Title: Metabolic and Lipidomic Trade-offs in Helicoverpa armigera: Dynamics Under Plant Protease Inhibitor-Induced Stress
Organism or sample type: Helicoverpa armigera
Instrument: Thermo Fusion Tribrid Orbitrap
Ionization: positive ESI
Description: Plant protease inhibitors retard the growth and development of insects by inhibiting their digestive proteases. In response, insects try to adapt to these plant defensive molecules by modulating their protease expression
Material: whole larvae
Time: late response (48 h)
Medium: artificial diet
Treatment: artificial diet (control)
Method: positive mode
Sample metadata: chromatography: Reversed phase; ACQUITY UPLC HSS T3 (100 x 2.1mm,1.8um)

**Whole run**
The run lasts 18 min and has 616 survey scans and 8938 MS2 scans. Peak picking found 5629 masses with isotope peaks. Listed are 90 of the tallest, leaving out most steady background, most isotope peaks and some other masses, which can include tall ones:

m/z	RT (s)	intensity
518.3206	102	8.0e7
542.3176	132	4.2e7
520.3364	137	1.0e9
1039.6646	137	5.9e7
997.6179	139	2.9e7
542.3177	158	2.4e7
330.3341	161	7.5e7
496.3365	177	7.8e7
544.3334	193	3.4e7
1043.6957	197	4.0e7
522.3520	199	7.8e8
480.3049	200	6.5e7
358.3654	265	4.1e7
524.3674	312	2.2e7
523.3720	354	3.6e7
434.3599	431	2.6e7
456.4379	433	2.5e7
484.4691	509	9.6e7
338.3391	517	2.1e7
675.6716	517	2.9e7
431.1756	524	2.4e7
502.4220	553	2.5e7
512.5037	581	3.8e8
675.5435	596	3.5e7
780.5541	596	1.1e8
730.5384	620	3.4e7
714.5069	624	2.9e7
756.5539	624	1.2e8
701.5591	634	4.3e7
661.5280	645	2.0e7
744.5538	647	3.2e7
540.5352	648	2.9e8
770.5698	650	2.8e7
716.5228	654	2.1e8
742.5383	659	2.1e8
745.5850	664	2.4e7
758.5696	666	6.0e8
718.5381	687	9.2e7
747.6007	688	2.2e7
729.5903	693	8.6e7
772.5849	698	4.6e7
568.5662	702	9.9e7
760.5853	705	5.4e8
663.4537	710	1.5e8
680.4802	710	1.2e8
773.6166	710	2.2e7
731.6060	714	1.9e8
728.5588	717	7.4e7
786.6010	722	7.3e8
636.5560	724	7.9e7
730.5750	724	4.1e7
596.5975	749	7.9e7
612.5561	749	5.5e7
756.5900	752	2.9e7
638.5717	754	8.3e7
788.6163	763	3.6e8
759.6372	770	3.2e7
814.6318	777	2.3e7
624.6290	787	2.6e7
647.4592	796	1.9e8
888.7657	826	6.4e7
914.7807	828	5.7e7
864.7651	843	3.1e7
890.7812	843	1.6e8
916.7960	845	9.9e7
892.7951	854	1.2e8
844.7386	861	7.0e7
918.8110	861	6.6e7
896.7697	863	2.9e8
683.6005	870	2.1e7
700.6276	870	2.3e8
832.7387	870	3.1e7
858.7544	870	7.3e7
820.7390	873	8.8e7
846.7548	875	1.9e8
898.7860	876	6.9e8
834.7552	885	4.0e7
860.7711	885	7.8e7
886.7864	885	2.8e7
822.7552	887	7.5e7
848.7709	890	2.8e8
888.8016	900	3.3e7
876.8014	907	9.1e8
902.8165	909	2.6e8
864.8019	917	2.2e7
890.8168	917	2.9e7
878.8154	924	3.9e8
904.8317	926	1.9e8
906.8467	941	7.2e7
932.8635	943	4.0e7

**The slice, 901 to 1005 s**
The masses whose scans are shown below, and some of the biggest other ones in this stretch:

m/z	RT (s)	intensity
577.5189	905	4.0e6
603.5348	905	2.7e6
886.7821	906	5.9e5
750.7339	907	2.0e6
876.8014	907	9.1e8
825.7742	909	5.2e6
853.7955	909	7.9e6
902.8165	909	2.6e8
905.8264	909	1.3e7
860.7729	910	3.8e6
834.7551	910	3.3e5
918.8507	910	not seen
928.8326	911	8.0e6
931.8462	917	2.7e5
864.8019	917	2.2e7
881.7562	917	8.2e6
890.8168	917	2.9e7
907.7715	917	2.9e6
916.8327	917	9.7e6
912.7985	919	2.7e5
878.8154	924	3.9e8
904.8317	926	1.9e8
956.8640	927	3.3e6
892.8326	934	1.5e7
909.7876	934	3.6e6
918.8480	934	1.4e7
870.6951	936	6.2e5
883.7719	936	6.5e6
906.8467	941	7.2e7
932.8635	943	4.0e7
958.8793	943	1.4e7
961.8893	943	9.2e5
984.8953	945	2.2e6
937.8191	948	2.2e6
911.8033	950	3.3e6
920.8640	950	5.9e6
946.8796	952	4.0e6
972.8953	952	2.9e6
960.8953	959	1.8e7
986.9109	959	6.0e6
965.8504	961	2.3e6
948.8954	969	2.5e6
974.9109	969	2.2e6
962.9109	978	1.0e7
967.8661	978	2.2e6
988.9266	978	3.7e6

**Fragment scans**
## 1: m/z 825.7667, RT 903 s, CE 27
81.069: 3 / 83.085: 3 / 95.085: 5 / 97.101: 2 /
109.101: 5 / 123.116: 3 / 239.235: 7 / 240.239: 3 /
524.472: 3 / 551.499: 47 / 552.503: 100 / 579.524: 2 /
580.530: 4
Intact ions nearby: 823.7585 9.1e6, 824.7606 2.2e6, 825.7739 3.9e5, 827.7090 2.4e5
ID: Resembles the [M+NH4]+ spectrum of TG 46:0 (m/z 796.7389); the precursor differs by +CH3N. 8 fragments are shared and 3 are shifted. So [M+NH4]+ of C50H97NO6. The link is tentative.
Fragment ions: 580.530 C36H70NO4+ | 551.499 C35H67O4+ | 239.235 C16H31O+ | 123.116 C9H15+ | 109.101 C8H13+ | 97.101 C7H13+ | 95.085 C7H11+

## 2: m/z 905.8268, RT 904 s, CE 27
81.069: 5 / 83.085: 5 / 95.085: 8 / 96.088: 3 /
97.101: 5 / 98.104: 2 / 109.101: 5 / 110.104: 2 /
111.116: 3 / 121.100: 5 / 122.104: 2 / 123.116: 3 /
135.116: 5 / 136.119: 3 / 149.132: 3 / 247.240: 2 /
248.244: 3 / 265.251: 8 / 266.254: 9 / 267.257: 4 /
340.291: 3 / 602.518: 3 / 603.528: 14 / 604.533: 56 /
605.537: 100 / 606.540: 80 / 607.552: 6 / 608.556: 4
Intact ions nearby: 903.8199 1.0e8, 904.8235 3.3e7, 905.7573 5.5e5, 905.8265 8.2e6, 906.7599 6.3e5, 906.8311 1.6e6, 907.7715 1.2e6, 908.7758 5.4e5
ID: Ion formula C56H109N2O6+; adduct and structure open. This ion alone may not settle the call.
Fragment ions: 606.540 C38H72NO4+ | 265.251 C18H33O+ | 135.116 C10H15+ | 121.100 C9H13+ | 109.101 C8H13+ | 97.101 C7H13+ | 95.085 C7H11+ | 83.085 C6H11+ | 81.069 C6H9+

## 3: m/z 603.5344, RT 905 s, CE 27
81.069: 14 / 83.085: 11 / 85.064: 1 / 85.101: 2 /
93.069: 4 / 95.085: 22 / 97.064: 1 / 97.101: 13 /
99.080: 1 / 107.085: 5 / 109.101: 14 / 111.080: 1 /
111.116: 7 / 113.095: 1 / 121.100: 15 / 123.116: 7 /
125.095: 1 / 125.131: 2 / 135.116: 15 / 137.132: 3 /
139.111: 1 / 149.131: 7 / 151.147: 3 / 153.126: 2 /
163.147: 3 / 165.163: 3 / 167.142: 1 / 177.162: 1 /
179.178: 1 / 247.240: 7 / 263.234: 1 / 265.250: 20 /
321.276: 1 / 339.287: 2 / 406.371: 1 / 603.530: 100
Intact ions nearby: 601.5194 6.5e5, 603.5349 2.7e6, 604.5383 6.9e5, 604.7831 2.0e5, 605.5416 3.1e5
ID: Ion formula C39H71O4+; adduct and structure open. Class: Glycerolipids.
Fragment ions: 603.530 precursor | 339.287 C21H39O3+ | 265.250 C18H33O+ | 263.234 C18H31O+ | 247.240 C18H31+ | 179.178 C13H23+ | 177.162 C13H21+ | 165.163 C12H21+ | 163.147 C12H19+ | 153.126 C10H17O+ | 151.147 C11H19+ | 149.131 C11H17+ | 139.111 C9H15O+ | 137.132 C10H17+ | 135.116 C10H15+ | 125.131 C9H17+ | 123.116 C9H15+ | 121.100 C9H13+ | 111.116 C8H15+ | 111.080 C7H11O+ | 109.101 C8H13+ | 107.085 C8H11+ | 99.080 C6H11O+ | 97.101 C7H13+ | 97.064 C6H9O+ | 95.085 C7H11+ | 93.069 C7H9+ | 85.101 C6H13+ | 83.085 C6H11+ | 81.069 C6H9+

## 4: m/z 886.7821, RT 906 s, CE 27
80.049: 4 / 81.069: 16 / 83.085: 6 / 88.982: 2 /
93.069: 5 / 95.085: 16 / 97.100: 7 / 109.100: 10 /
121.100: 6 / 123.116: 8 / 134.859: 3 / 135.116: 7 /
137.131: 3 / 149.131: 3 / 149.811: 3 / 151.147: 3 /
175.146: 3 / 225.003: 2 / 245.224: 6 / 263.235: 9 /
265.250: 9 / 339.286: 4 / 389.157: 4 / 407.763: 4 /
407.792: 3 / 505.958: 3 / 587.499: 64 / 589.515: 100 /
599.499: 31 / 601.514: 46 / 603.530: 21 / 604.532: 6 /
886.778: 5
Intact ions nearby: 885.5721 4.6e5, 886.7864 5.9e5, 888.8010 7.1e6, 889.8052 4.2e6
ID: Lipid: TG 53:4 (C56H100O6, [M+NH4]+).
Fragment ions: 886.778 precursor | 603.530 C39H71O4+ | 601.514 C39H69O4+ | 599.499 C39H67O4+ | 589.515 C38H69O4+ | 587.499 C38H67O4+ | 265.250 C18H33O+ | 263.235 C18H31O+ | 245.224 C18H29+ | 135.116 C10H15+ | 123.116 C9H15+ | 121.100 C9H13+ | 109.100 C8H13+ | 97.100 C7H13+ | 95.085 C7H11+ | 93.069 C7H9+ | 83.085 C6H11+ | 81.069 C6H9+

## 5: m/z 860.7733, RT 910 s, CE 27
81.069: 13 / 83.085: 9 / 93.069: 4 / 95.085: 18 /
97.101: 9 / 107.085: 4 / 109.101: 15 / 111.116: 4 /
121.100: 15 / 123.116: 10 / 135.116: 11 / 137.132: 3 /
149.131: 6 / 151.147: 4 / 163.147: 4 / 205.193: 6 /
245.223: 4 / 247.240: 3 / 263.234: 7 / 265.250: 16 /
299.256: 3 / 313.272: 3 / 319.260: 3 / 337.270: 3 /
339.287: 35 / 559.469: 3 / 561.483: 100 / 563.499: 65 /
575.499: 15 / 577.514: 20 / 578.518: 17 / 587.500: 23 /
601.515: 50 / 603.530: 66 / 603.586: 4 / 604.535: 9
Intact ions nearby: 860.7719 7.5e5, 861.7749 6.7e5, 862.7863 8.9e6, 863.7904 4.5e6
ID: Lipid: TG 51:3 (C54H98O6, [M+NH4]+).
Fragment ions: 603.530 C39H71O4+ | 601.515 C39H69O4+ | 587.500 C38H67O4+ | 577.514 C37H69O4+ | 575.499 C37H67O4+ | 563.499 C36H67O4+ | 561.483 C36H65O4+ | 339.287 C21H39O3+ | 265.250 C18H33O+ | 263.234 C18H31O+ | 205.193 C15H25+ | 163.147 C12H19+ | 151.147 C11H19+ | 149.131 C11H17+ | 135.116 C10H15+ | 123.116 C9H15+ | 121.100 C9H13+ | 109.101 C8H13+ | 107.085 C8H11+ | 97.101 C7H13+ | 95.085 C7H11+ | 93.069 C7H9+ | 83.085 C6H11+ | 81.069 C6H9+

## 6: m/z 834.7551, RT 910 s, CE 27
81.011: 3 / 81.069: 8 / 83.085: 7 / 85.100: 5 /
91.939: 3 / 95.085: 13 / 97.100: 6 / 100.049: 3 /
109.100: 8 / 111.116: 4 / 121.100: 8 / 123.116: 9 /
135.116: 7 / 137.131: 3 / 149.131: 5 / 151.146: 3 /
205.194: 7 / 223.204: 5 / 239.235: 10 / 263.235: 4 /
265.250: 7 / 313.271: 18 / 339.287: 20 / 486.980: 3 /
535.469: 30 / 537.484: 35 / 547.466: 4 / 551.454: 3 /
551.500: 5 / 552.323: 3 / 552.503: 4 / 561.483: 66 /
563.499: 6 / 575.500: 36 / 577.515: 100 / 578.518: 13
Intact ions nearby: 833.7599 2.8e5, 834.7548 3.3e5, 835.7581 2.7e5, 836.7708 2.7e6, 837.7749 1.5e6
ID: [M+NH4]+ of TG 49:2, C52H96O6 (rule-based lipid annotation).
Fragment ions: 577.515 C37H69O4+ | 575.500 C37H67O4+ | 563.499 C36H67O4+ | 561.483 C36H65O4+ | 551.500 C35H67O4+ | 547.466 C35H63O4+ | 537.484 C34H65O4+ | 535.469 C34H63O4+ | 339.287 C21H39O3+ | 313.271 C19H37O3+ | 265.250 C18H33O+ | 239.235 C16H31O+ | 223.204 C15H27O+ | 205.194 C15H25+ | 149.131 C11H17+ | 135.116 C10H15+ | 123.116 C9H15+ | 121.100 C9H13+ | 109.100 C8H13+ | 97.100 C7H13+ | 95.085 C7H11+ | 85.100 C6H13+ | 83.085 C6H11+ | 81.069 C6H9+

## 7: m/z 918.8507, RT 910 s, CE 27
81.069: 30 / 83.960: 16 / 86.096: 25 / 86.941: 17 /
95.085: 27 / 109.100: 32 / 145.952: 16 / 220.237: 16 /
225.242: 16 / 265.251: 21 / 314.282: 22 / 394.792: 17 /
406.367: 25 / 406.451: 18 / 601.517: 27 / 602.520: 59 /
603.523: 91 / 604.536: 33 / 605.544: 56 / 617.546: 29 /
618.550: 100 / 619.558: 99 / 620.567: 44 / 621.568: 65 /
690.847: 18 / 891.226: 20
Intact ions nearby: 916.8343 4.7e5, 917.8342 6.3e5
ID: Ion formula C58H112NO6+; adduct and structure open. Class: Glycerolipids.
Fragment ions: 619.558 C40H75O4+ | 617.546 C40H73O4+ | 605.544 C39H73O4+ | 406.367 C26H48NO2+ | 314.282 C22H36N+ | 265.251 C18H33O+ | 109.100 C8H13+ | 95.085 C7H11+ | 81.069 C6H9+

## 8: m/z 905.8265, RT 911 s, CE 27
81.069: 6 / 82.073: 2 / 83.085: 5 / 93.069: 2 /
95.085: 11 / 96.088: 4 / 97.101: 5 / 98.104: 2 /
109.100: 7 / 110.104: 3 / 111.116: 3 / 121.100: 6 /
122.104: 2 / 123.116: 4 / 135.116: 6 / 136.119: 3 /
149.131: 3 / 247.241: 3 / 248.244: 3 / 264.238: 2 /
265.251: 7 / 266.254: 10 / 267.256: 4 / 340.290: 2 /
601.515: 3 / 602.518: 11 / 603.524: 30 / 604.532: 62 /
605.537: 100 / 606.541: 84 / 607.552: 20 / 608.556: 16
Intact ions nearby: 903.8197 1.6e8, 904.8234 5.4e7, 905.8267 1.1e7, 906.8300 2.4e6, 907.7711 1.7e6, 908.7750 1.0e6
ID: Ion formula C56H109N2O6+; adduct and structure open. This ion alone may not settle the call.
Fragment ions: 608.556 C38H74NO4+ | 606.541 C38H72NO4+ | 603.524 C34H71N2O6+ | 265.251 C18H33O+ | 135.116 C10H15+ | 121.100 C9H13+ | 109.100 C8H13+ | 97.101 C7H13+ | 95.085 C7H11+ | 83.085 C6H11+ | 81.069 C6H9+

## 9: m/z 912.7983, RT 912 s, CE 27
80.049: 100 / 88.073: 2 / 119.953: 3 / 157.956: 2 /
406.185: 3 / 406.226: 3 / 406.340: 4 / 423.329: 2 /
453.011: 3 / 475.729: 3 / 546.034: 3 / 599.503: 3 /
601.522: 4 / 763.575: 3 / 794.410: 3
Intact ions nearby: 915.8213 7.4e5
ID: Ion formula C56H107NNaO6+; adduct and structure open. This ion alone may not settle the call.
Fragment ions: 80.049 C5H6N+

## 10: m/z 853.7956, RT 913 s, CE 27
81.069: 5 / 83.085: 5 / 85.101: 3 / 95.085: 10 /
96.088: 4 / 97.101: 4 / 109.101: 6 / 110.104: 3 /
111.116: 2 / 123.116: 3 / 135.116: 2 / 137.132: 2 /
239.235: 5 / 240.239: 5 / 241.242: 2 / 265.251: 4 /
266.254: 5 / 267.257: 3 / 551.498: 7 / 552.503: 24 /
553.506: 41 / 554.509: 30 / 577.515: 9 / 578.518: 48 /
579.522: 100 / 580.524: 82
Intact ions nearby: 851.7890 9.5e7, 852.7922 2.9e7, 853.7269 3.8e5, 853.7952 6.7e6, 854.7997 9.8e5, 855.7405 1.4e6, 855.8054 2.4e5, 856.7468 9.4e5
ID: Ion formula C52H105N2O6+; adduct and structure open. This ion alone may not settle the call.
Fragment ions: 580.524 C36H70NO4+ | 577.515 C32H69N2O6+ | 554.509 C34H68NO4+ | 551.498 C35H67O4+ | 239.235 C16H31O+ | 109.101 C8H13+ | 97.101 C7H13+ | 95.085 C7H11+ | 83.085 C6H11+ | 81.069 C6H9+

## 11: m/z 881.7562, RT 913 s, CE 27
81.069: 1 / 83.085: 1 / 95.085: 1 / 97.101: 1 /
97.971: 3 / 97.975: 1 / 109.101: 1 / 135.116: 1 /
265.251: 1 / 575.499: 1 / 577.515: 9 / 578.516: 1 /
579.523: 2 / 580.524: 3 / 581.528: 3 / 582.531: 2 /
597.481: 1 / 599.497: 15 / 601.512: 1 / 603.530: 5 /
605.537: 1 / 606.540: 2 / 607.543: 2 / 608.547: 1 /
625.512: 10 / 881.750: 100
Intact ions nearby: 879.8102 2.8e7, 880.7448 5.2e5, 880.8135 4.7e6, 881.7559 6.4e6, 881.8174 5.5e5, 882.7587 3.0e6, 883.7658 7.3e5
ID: C55H102NaO6+; most likely C55H102O6 as [M+Na]+. No structure assigned. Class: Glycerolipids.
Fragment ions: 881.750 precursor | 625.512 C39H70NaO4+ | 607.543 C40H72NaO2+ | 597.481 C37H66NaO4+ | 135.116 C10H15+ | 109.101 C8H13+ | 97.101 C7H13+ | 95.085 C7H11+ | 83.085 C6H11+ | 81.069 C6H9+

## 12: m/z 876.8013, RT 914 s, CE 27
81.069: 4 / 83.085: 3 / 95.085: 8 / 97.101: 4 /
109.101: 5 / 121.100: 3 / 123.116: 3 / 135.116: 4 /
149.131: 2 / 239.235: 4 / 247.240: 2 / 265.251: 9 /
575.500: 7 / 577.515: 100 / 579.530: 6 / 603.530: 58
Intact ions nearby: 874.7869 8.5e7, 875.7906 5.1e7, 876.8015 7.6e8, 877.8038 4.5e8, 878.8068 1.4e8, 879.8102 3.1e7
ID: [M+NH4]+ of TG 52:2, C55H102O6 (rule-based lipid annotation).
Fragment ions: 603.530 C39H71O4+ | 579.530 C37H71O4+ | 577.515 C37H69O4+ | 575.500 C37H67O4+ | 265.251 C18H33O+ | 109.101 C8H13+ | 95.085 C7H11+

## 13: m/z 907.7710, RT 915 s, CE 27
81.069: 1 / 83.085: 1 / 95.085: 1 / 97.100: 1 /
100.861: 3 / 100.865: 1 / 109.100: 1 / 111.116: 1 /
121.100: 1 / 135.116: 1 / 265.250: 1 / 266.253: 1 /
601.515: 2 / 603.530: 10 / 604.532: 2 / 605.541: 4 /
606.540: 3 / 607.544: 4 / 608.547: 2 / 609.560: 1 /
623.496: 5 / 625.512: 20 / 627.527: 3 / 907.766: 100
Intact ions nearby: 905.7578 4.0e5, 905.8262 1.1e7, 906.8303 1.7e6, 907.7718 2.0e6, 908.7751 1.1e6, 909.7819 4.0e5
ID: C57H104NaO6+; most likely C57H104O6 as [M+Na]+. No structure assigned. Class: Glycerolipids.
Fragment ions: 907.766 precursor | 623.496 C39H68NaO4+ | 607.544 C42H71O2+ | 121.100 C9H13+ | 109.100 C8H13+ | 95.085 C7H11+

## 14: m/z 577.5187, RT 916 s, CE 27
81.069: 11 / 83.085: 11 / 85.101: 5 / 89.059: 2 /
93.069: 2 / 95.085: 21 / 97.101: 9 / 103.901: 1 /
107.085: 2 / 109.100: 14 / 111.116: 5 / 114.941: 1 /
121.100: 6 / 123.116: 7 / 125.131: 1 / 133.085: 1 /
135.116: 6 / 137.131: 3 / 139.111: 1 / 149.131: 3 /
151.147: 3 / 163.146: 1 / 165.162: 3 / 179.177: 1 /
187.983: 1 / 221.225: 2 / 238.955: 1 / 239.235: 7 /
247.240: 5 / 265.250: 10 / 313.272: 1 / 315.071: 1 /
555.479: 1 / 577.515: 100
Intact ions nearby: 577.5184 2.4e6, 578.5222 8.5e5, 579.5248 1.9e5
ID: Ion formula C37H69O4+; adduct and structure open. Class: Glycerolipids.
Fragment ions: 577.515 precursor | 313.272 C19H37O3+ | 265.250 C18H33O+ | 247.240 C18H31+ | 239.235 C16H31O+ | 221.225 C16H29+ | 179.177 C13H23+ | 165.162 C12H21+ | 163.146 C12H19+ | 151.147 C11H19+ | 149.131 C11H17+ | 137.131 C10H17+ | 135.116 C10H15+ | 125.131 C9H17+ | 123.116 C9H15+ | 121.100 C9H13+ | 111.116 C8H15+ | 109.100 C8H13+ | 107.085 C8H11+ | 97.101 C7H13+ | 95.085 C7H11+ | 93.069 C7H9+ | 85.101 C6H13+ | 83.085 C6H11+ | 81.069 C6H9+

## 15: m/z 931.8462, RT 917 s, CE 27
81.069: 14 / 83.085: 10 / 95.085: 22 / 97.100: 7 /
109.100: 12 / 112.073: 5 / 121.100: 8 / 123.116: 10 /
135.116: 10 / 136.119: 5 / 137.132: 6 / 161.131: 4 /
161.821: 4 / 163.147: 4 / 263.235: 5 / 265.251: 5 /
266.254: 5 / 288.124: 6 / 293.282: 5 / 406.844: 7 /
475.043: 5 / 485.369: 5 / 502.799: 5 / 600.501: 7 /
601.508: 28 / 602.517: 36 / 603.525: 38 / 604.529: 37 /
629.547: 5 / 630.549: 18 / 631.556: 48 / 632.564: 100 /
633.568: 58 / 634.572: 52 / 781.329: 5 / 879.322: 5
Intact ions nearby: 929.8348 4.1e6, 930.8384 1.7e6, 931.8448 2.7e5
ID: Ion formula C58H111N2O6+; adduct and structure open. This ion alone may not settle the call.
Fragment ions: 634.572 C40H76NO4+ | 633.568 C36H77N2O6+ | 631.556 C36H75N2O6+ | 604.529 C38H70NO4+ | 603.525 C34H71N2O6+ | 601.508 C34H69N2O6+ | 485.369 C30H49N2O3+ | 293.282 C20H37O+ | 265.251 C18H33O+ | 263.235 C18H31O+ | 163.147 C12H19+ | 161.131 C12H17+ | 137.132 C10H17+ | 135.116 C10H15+ | 123.116 C9H15+ | 121.100 C9H13+ | 109.100 C8H13+ | 97.100 C7H13+ | 95.085 C7H11+ | 83.085 C6H11+ | 81.069 C6H9+

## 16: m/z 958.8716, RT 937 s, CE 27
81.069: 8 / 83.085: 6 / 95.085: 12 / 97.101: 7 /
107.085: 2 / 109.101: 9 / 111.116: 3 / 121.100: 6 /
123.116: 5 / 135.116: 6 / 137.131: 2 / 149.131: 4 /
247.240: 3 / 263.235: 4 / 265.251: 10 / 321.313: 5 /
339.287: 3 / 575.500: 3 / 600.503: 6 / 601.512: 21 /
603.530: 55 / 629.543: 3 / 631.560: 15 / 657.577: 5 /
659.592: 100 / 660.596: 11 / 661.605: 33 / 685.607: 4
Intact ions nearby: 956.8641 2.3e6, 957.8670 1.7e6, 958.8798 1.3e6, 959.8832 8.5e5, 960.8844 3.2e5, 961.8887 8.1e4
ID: Best ion formula, uncertain: C61H116NO6+.
Fragment ions: 685.607 C45H81O4+ | 661.605 C43H81O4+ | 659.592 C43H79O4+ | 657.577 C43H77O4+ | 631.560 C41H75O4+ | 603.530 C39H71O4+ | 601.512 C39H69O4+ | 321.313 C22H41O+ | 265.251 C18H33O+ | 135.116 C10H15+ | 123.116 C9H15+ | 121.100 C9H13+ | 109.101 C8H13+ | 97.101 C7H13+ | 95.085 C7H11+ | 83.085 C6H11+ | 81.069 C6H9+

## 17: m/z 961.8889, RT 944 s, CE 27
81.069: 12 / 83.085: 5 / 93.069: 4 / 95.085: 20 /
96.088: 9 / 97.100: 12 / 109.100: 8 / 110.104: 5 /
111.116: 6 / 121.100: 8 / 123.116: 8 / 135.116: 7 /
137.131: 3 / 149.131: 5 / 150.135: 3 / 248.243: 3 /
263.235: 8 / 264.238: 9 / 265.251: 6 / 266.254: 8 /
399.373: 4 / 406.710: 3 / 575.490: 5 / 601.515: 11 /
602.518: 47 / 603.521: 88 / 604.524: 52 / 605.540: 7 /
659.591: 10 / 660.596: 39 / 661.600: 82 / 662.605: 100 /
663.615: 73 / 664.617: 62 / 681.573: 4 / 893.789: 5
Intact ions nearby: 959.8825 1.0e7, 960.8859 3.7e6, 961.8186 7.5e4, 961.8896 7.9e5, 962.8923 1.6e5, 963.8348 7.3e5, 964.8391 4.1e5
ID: Ion formula C61H118NO6+; adduct and structure open. Class: Glycerolipids. The selected precursor is its M+1 isotope peak.

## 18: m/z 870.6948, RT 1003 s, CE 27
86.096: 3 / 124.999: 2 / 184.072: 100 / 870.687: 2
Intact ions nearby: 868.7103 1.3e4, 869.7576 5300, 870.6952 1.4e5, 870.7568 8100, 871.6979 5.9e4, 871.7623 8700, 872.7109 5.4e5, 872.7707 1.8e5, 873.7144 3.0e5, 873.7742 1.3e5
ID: Lipid: PC 42:2 (C50H96NO8P, [M+H]+).
Fragment ions: 870.687 precursor | 184.072 C5H15NO4P+

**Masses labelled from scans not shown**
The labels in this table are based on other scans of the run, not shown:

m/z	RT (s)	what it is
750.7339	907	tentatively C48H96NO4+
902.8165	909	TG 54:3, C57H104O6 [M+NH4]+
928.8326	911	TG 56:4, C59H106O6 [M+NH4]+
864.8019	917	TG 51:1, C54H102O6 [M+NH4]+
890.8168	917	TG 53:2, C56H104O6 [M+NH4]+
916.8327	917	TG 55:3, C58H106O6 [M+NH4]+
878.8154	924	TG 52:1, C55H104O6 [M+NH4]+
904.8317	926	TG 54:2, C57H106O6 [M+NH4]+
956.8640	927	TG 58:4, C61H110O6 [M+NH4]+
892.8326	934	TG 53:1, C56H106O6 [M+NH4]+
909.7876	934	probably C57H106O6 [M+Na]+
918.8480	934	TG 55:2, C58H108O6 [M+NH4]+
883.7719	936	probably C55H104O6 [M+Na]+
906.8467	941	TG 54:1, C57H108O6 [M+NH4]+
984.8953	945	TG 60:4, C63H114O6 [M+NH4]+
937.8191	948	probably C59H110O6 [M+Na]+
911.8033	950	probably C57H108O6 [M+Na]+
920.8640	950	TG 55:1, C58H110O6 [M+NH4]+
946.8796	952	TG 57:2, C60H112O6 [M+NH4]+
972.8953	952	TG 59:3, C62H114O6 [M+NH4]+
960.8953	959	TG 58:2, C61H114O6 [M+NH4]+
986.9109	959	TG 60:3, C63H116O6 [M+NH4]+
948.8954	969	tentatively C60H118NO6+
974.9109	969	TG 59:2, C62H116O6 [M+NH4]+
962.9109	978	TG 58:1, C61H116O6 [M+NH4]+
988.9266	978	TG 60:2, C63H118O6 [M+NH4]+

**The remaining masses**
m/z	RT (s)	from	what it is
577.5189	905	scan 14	C37H69O4+
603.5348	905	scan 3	C39H71O4+
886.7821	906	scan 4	TG 53:4, C56H100O6 [M+NH4]+
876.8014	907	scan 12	TG 52:2, C55H102O6 [M+NH4]+
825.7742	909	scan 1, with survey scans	probably an isotope peak of 824.7710, and not the ion that its scan alone suggests
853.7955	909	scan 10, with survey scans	probably an isotope peak of 850.7860, and not the ion that its scan alone suggests
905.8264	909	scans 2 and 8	probably C56H109N2O6+
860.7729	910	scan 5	TG 51:3, C54H98O6 [M+NH4]+
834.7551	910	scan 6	TG 49:2, C52H96O6 [M+NH4]+
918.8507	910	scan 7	C58H112NO6+ (not in the survey scan, so doubtful)
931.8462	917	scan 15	probably C58H111N2O6+
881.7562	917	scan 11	probably C55H102O6 [M+Na]+
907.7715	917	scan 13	probably C57H104O6 [M+Na]+
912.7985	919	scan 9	probably C56H107NNaO6+
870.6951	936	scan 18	PC 42:2, C50H96NO8P [M+H]+
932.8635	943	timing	probably [M+NH4]+ of the molecule that gives 937.8191 (C59H110O6)
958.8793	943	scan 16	tentatively C61H116NO6+
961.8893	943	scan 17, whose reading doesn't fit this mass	unlabelled
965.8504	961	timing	probably [M+Na]+ of the molecule that gives 960.8953 (TG 58:2)
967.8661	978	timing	probably [M+Na]+ of the molecule that gives 962.9109 (TG 58:1)

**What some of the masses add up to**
- At 948 s, 2 masses probably come from one molecule, C59H110O6: 937.8191 [M+Na]+ and 932.8635 [M+NH4]+.
- At 959 s, 2 masses probably come from one molecule, TG 58:2 (C61H114O6): 960.8953 [M+NH4]+ and 965.8504 [M+Na]+.
- At 978 s, 2 masses probably come from one molecule, TG 58:1 (C61H116O6): 962.9109 [M+NH4]+ and 967.8661 [M+Na]+.